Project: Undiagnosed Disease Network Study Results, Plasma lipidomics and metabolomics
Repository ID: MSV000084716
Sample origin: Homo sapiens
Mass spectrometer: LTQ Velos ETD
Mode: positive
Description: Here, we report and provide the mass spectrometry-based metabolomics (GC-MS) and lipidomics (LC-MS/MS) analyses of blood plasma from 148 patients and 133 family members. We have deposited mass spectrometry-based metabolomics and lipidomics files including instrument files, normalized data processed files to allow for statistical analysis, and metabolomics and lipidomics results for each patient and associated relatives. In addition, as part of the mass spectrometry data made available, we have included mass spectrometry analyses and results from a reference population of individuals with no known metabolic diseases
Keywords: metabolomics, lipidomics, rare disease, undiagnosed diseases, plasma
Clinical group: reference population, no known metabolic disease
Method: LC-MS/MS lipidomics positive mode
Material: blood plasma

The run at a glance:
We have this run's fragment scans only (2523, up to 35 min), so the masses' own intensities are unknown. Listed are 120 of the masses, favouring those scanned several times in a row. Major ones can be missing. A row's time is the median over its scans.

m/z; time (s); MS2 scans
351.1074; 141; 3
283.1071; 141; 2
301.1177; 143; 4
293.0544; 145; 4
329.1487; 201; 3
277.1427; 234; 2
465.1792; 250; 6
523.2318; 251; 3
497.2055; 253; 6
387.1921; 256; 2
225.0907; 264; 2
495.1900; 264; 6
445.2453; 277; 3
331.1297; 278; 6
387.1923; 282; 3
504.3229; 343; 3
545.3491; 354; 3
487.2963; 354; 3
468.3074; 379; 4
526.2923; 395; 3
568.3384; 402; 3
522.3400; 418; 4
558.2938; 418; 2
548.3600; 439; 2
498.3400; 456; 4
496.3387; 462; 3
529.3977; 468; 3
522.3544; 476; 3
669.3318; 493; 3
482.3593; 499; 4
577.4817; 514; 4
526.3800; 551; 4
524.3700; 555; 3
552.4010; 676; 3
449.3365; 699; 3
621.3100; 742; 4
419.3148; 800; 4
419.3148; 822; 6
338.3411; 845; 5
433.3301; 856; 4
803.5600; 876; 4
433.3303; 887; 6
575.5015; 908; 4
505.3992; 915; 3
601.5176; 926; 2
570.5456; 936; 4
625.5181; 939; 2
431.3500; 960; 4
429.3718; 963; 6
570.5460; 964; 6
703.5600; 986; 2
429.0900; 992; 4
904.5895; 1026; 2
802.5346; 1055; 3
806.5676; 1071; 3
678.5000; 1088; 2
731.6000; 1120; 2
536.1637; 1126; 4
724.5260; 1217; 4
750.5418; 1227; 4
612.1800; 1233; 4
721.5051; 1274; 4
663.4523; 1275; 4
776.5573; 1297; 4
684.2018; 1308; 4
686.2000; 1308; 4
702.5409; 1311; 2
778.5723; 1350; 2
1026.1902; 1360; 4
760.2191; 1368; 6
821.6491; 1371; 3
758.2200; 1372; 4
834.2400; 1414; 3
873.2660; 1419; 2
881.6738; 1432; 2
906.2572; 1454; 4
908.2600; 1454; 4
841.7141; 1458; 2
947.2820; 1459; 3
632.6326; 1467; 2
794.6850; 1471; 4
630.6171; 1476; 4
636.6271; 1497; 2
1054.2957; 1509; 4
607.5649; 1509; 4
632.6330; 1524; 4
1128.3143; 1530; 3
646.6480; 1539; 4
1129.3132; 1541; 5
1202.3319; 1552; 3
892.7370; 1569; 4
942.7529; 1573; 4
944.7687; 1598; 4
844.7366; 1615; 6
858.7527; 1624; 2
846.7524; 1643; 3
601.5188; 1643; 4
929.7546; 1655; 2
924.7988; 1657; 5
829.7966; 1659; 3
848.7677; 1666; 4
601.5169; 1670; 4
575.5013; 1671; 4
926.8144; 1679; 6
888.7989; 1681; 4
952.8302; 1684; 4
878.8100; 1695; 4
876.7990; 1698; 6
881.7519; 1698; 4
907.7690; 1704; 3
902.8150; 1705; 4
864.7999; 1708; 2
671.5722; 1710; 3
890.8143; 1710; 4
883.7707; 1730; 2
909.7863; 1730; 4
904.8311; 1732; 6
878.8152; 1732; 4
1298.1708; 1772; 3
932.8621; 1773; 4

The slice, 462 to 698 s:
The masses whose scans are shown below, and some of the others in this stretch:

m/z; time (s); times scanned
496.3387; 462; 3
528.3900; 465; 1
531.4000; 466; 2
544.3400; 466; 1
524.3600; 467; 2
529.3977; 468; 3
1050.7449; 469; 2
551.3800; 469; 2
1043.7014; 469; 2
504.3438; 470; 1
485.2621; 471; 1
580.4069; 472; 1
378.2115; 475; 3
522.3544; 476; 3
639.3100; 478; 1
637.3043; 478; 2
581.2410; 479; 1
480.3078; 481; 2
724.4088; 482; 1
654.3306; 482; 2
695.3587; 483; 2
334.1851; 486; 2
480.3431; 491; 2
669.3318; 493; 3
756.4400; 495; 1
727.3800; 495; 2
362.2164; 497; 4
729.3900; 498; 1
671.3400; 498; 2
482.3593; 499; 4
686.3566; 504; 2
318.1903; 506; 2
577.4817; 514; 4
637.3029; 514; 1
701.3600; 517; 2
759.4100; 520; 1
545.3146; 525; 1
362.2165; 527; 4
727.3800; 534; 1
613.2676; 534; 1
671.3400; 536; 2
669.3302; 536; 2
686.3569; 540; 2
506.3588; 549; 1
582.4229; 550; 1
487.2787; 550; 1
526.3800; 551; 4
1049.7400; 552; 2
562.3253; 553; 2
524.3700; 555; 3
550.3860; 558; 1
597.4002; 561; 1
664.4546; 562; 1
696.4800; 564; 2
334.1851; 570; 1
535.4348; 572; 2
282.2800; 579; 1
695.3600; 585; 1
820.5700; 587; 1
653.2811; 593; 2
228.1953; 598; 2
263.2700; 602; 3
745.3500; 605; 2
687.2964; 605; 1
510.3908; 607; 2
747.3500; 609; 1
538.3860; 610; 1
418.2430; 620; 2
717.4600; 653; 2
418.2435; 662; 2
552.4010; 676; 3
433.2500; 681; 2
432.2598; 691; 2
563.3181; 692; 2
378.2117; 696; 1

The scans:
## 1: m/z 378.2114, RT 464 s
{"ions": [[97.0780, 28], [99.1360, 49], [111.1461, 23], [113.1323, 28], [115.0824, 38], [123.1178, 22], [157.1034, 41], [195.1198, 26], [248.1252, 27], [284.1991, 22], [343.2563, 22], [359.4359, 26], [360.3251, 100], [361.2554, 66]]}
Small ions: 113.1323 C8H17+.

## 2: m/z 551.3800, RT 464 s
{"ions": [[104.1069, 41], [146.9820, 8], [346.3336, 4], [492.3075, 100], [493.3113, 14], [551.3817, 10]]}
Neutral losses: C3H9N to 492.3075. Small ions: 104.1069 C5H14NO+.

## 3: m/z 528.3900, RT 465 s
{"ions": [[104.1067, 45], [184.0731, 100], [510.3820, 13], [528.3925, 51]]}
Small ions: 104.1067 C5H14NO+. Ranked ion formulas (unconfirmed): C28H55N3O4P+, score 0.09.

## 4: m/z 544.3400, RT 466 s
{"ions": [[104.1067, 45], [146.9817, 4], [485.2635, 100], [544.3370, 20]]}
Tentative composition C28H51NO7P+.

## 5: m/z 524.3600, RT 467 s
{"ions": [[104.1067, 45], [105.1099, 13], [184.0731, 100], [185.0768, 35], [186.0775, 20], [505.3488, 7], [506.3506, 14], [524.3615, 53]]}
Tentative composition C26H53NO7P+. Likely class: Glycerophospholipids. What was isolated is the M+2 isotope of that ion.

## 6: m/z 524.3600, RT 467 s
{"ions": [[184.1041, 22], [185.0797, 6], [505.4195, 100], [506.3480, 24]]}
Tentative composition C26H53NO7P+. What was isolated is the M+2 isotope of that ion.

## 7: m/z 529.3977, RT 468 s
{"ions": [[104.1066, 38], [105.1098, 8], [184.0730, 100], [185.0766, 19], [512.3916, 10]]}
Small ions: 104.1066 C5H14NO+. Ranked ion formulas (unconfirmed): C25H58N2O7P+, score 0.26.

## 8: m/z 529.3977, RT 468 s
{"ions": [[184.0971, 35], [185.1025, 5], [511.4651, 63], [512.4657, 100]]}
Tentative composition C32H53N2O4+. This scan alone may not settle the call. Much of the strong signal is not assigned to this ion.

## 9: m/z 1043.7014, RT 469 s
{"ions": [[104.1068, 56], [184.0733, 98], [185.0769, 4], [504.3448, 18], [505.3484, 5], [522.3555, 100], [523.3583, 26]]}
Ion formula C52H105N2O14P2+; adduct and structure open. Likely class: Glycerophospholipids.
Peak assignments: 104.1068 = C5H14NO+; 184.0733 = C5H15NO4P+

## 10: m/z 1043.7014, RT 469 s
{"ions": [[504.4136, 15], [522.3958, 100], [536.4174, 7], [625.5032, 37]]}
Ion formula C52H105N2O14P2+; adduct and structure open. This scan alone may not settle the call. Much of the strong signal is not assigned to this ion.

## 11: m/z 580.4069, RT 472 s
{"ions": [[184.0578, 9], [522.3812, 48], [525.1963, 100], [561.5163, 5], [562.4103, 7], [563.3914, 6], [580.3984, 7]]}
Tentative composition C28H59N3O7P+. This scan alone may not settle the call. Much of the strong signal is not assigned to this ion.

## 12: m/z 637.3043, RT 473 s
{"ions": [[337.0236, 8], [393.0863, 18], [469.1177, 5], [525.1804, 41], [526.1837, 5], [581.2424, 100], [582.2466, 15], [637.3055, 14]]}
Tentative composition C33H51O8P2+.
Structure candidates for C33H50O8P2 [M+H]+, most likely first: CC(C)(C)c1ccc(OP2(=O)OCC3(CO2)COP(=O)(Oc2ccc(C(C)(C)C)cc2C(C)(C)C)OC3)c(C(C)(C)C)c1 0.47; something else 0.53
Peak assignments: 337.0236 = C11H15O8P2+; 393.0863 = C15H23O8P2+; 469.1177 = C21H27O8P2+; 525.1804 = C25H35O8P2+; 581.2424 = C29H43O8P2+ (loss of C4H8); 637.3055 = precursor

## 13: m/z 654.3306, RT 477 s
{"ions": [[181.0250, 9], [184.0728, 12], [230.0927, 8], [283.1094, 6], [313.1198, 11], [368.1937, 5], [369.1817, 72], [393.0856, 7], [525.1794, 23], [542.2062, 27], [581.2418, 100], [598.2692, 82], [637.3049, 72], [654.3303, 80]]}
Tentative composition C33H54NO8P2+. This scan alone may not settle the call.
Peak assignments: 181.0250 = C5H10O5P+; 184.0728 = C5H15NO4P+; 283.1094 = C14H20O4P+; 313.1198 = C15H22O5P+; 369.1817 = C19H30O5P+; 393.0856 = C15H23O8P2+; 525.1794 = C25H35O8P2+; 542.2062 = C25H38NO8P2+; 581.2418 = C29H43O8P2+ (loss of C4H11N); 598.2692 = C29H46NO8P2+ (loss of C4H8); 637.3049 = C33H51O8P2+ (loss of NH3); 654.3303 = precursor

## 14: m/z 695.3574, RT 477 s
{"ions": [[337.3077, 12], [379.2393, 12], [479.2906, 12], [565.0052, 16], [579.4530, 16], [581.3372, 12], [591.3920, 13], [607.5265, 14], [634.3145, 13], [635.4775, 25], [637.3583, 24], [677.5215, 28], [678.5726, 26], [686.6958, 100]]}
Tentative composition C35H57N2O8P2+. Another ion of the same compound would help confirm this.

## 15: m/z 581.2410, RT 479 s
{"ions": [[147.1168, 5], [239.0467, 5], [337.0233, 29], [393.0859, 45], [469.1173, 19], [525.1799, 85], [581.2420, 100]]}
Neutral losses: C4H8 to 525.1799. Small ions: 147.1168 C11H15+. Ranked ion formulas (unconfirmed): C29H43O8P2+, score 0.18; C23H42NaO15+, score 0.12.

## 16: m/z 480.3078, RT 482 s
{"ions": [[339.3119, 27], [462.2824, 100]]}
Tentative composition C23H47NO7P+. This scan alone may not settle the call. Much of the strong signal is not assigned to this ion.

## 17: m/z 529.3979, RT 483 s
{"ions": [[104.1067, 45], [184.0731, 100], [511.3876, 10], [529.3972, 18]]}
Neutral losses: H2O to 511.3876. Ranked ion formulas (unconfirmed): C32H53N2O4+, score 0.73; C25H58N2O7P+, score 0.24. Assuming C32H53N2O4+: assigned product ions: 511.3876 C32H51N2O3+, 104.1067 C5H14NO+.

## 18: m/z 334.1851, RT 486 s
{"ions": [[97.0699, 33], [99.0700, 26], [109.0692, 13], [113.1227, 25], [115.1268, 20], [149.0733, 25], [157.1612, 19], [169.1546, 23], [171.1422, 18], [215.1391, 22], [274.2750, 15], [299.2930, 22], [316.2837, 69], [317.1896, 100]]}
Ion formula C15H28NO7+; adduct and structure open. This scan alone may not settle the call. Much of the strong signal is not assigned to this ion.

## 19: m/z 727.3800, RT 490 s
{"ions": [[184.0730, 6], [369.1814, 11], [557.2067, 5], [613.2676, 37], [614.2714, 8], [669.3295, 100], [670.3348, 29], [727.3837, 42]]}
Ranked ion formulas (unconfirmed): C34H60N2NaO11S+, score 0.23.

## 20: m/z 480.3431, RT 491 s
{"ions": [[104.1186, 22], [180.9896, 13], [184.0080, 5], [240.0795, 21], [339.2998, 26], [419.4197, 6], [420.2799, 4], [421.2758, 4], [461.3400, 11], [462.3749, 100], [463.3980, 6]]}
Ion formula C24H51NO6P+; adduct and structure open. This scan alone may not settle the call.

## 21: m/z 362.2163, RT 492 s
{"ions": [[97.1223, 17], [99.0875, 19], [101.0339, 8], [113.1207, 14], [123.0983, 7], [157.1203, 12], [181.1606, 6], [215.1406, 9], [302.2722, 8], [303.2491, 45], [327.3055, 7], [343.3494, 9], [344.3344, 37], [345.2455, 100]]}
Ion formula C17H32NO7+; adduct and structure open. This scan alone may not settle the call. Much of the strong signal is not assigned to this ion.

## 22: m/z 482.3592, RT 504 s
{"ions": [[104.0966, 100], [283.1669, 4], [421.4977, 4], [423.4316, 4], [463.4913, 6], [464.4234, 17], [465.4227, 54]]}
Ion formula C24H53NO6P+; adduct and structure open. This scan alone may not settle the call. Much of the strong signal is not assigned to this ion.

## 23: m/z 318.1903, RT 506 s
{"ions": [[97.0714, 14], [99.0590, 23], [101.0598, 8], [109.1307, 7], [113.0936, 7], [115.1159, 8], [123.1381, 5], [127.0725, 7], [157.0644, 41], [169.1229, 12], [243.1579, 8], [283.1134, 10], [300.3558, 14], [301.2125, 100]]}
Tentative composition C15H28NO6+. This scan alone may not settle the call. Much of the strong signal is not assigned to this ion.

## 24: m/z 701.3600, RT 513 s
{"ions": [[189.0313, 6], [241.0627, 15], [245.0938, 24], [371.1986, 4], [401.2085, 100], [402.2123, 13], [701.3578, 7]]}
Tentative composition C35H59O10P2+.
Peak assignments: 189.0313 = C7H10O4P+; 241.0627 = C11H14O4P+; 245.0938 = C11H18O4P+; 401.2085 = C20H34O6P+; 701.3578 = precursor

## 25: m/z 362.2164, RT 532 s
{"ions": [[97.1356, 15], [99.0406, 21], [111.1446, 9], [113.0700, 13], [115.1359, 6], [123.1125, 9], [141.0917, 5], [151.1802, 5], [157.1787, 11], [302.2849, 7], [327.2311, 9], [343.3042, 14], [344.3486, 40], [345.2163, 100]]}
Ion formula C17H32NO7+; adduct and structure open. This scan alone may not settle the call.

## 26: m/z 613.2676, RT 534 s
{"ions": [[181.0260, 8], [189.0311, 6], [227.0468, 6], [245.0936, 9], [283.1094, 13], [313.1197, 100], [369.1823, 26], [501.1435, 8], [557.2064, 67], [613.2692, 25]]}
Neutral losses: C4H8 to 557.2064. Ranked ion formulas (unconfirmed): C30H47O9P2+, score 0.26.

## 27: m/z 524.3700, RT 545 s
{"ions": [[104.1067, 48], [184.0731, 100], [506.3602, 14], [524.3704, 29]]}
Fragments are those of a lysophosphatidylcholine. Mass fits LPC 18:0, C26H54NO7P, as [M+H]+.
Peak assignments: 104.1067 = C5H14NO+; 184.0731 = C5H15NO4P+; 506.3602 = C26H53NO6P+ (loss of H2O); 524.3704 = precursor

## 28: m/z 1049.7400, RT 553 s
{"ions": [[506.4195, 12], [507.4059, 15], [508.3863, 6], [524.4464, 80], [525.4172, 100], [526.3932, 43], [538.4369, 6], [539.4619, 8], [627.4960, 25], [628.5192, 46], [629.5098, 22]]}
Ion formula C52H109N2O14P2+; adduct and structure open. What was isolated is the M+2 isotope of that ion.

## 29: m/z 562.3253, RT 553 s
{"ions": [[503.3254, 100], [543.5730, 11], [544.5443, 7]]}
Comes out with scan 27, and together they fit one molecule, C26H54NO7P, as [M+H]+ there and [M+K]+ here. Tentatively the lipid LPC 18:0 (C26H54NO7P, [M+K]+). This scan alone may not settle the call.
Peak assignments: 503.3254 = C25H53KO5P+ (loss of CHNO2)

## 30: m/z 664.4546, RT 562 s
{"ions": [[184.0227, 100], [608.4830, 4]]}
Tentative composition C34H67NO9P+. This scan alone may not settle the call.

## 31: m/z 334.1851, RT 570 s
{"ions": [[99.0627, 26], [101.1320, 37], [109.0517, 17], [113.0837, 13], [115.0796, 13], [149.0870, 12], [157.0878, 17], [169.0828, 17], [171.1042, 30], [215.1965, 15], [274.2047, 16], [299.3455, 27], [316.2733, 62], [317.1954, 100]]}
Small ions: 101.1320 C7H17+.

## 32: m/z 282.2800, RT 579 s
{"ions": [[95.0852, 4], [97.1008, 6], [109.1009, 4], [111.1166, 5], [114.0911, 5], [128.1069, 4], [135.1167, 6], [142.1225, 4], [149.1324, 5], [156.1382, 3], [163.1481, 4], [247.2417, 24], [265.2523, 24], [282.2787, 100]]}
Tentatively the lipid FA 18:1 amide (C18H35NO, [M+H]+).
Peak assignments: 95.0852 = C7H11+; 97.1008 = C7H13+; 109.1009 = C8H13+; 111.1166 = C8H15+; 114.0911 = C6H12NO+; 128.1069 = C7H14NO+; 135.1167 = C10H15+; 142.1225 = C8H16NO+; 149.1324 = C11H17+; 156.1382 = C9H18NO+; 247.2417 = C18H31+ (loss of H2O + NH3); 265.2523 = C18H33O+ (loss of NH3); 282.2787 = precursor

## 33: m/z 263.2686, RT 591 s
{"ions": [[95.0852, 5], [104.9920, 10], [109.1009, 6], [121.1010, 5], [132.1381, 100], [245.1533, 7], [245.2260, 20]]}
Tentative composition C14H35N2O2+.
Peak assignments: 95.0852 = C7H11+; 109.1009 = C8H13+; 121.1010 = C9H13+; 132.1381 = C7H18NO+

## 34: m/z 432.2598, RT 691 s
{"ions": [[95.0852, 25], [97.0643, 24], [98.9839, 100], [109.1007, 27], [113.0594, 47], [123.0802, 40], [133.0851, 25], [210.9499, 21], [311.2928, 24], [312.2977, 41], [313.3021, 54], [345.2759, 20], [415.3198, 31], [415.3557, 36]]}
Small ions: 123.0802 C8H11O+, 113.0594 C6H9O2+, 109.1007 C8H13+, 95.0852 C7H11+.

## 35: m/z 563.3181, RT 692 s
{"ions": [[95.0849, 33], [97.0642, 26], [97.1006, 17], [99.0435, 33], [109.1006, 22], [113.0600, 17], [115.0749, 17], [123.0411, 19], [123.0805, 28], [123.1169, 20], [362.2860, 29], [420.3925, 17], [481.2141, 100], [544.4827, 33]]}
Small ions: 123.1169 C9H15+, 123.0805 C8H11O+, 115.0749 C6H11O2+, 113.0600 C6H9O2+, 109.1006 C8H13+, 97.1006 C7H13+, 95.0849 C7H11+.

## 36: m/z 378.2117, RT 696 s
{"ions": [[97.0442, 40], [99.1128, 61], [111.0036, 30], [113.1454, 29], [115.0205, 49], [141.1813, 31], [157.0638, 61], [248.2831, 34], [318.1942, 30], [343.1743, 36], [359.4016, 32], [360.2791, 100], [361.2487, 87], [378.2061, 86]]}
Neutral losses: H2O + NH3 to 343.1743.

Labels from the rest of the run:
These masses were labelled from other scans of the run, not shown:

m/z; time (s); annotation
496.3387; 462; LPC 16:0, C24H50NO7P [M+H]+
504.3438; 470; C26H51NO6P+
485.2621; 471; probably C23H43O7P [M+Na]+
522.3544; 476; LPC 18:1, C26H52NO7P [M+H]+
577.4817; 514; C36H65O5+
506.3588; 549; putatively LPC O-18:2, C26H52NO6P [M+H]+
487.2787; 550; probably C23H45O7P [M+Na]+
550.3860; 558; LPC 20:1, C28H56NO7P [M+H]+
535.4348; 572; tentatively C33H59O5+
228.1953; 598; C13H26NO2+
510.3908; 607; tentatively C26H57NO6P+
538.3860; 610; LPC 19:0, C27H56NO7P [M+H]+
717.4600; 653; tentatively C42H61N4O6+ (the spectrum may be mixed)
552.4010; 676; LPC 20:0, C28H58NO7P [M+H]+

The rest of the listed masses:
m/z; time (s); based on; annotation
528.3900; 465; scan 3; unknown
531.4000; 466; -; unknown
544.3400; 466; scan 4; tentatively C28H51NO7P+
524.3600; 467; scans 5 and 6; perhaps an isotope peak of C26H53NO7P+
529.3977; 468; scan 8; tentatively C32H53N2O4+ (the spectrum may be mixed)
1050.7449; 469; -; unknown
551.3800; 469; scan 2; unknown
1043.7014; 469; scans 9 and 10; C52H105N2O14P2+
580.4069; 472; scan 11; tentatively C28H59N3O7P+ (the spectrum may be mixed)
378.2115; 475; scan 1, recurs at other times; unknown (perhaps background, or a peak's tail)
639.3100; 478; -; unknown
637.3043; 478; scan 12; tentatively C33H51O8P2+
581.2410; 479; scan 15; unknown
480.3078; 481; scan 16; tentatively C23H47NO7P+ (the spectrum may be mixed)
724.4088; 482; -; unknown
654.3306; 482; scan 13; tentatively C33H54NO8P2+
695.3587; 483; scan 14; tentatively C35H57N2O8P2+
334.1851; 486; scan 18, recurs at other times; probably C15H28NO7+ (the spectrum may be mixed) (perhaps background, or a peak's tail)
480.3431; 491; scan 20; probably C24H51NO6P+
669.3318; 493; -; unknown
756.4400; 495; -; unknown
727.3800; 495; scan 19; unknown
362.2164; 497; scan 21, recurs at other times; probably C17H32NO7+ (the spectrum may be mixed) (perhaps background, or a peak's tail)
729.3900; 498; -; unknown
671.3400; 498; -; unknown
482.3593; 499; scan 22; probably C24H53NO6P+ (the spectrum may be mixed)
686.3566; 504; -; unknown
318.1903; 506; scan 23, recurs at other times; tentatively C15H28NO6+ (the spectrum may be mixed) (perhaps background, or a peak's tail)
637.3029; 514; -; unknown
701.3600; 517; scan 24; tentatively C35H59O10P2+
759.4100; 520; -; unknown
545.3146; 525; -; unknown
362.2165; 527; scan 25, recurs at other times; probably C17H32NO7+ (perhaps background, or a peak's tail)
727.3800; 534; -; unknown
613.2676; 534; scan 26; unknown
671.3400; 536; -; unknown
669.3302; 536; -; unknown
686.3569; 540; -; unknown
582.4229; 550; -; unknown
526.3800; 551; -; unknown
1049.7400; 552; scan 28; perhaps an isotope peak of C52H109N2O14P2+
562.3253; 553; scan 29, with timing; probably [M+K]+ of the molecule that gives 524.3700 (LPC 18:0)
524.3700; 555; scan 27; LPC 18:0, C26H54NO7P [M+H]+
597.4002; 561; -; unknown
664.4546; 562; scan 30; tentatively C34H67NO9P+
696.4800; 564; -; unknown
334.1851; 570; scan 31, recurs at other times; unknown (perhaps background, or a peak's tail)
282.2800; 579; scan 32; tentatively FA 18:1 amide, C18H35NO [M+H]+, usually a lab contaminant
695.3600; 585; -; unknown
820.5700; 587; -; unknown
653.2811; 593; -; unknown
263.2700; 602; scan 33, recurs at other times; tentatively C14H35N2O2+ (perhaps background, or a peak's tail)
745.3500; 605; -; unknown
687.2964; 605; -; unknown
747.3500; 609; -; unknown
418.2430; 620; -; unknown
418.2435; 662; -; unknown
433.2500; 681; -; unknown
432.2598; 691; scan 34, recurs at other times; unknown (perhaps background, or a peak's tail)
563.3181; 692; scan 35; unknown
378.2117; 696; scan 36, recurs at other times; unknown (perhaps background, or a peak's tail)

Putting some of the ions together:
- At 555 s, 2 masses probably come from one molecule, LPC 18:0 (C26H54NO7P): 524.3700 [M+H]+ and 562.3253 [M+K]+.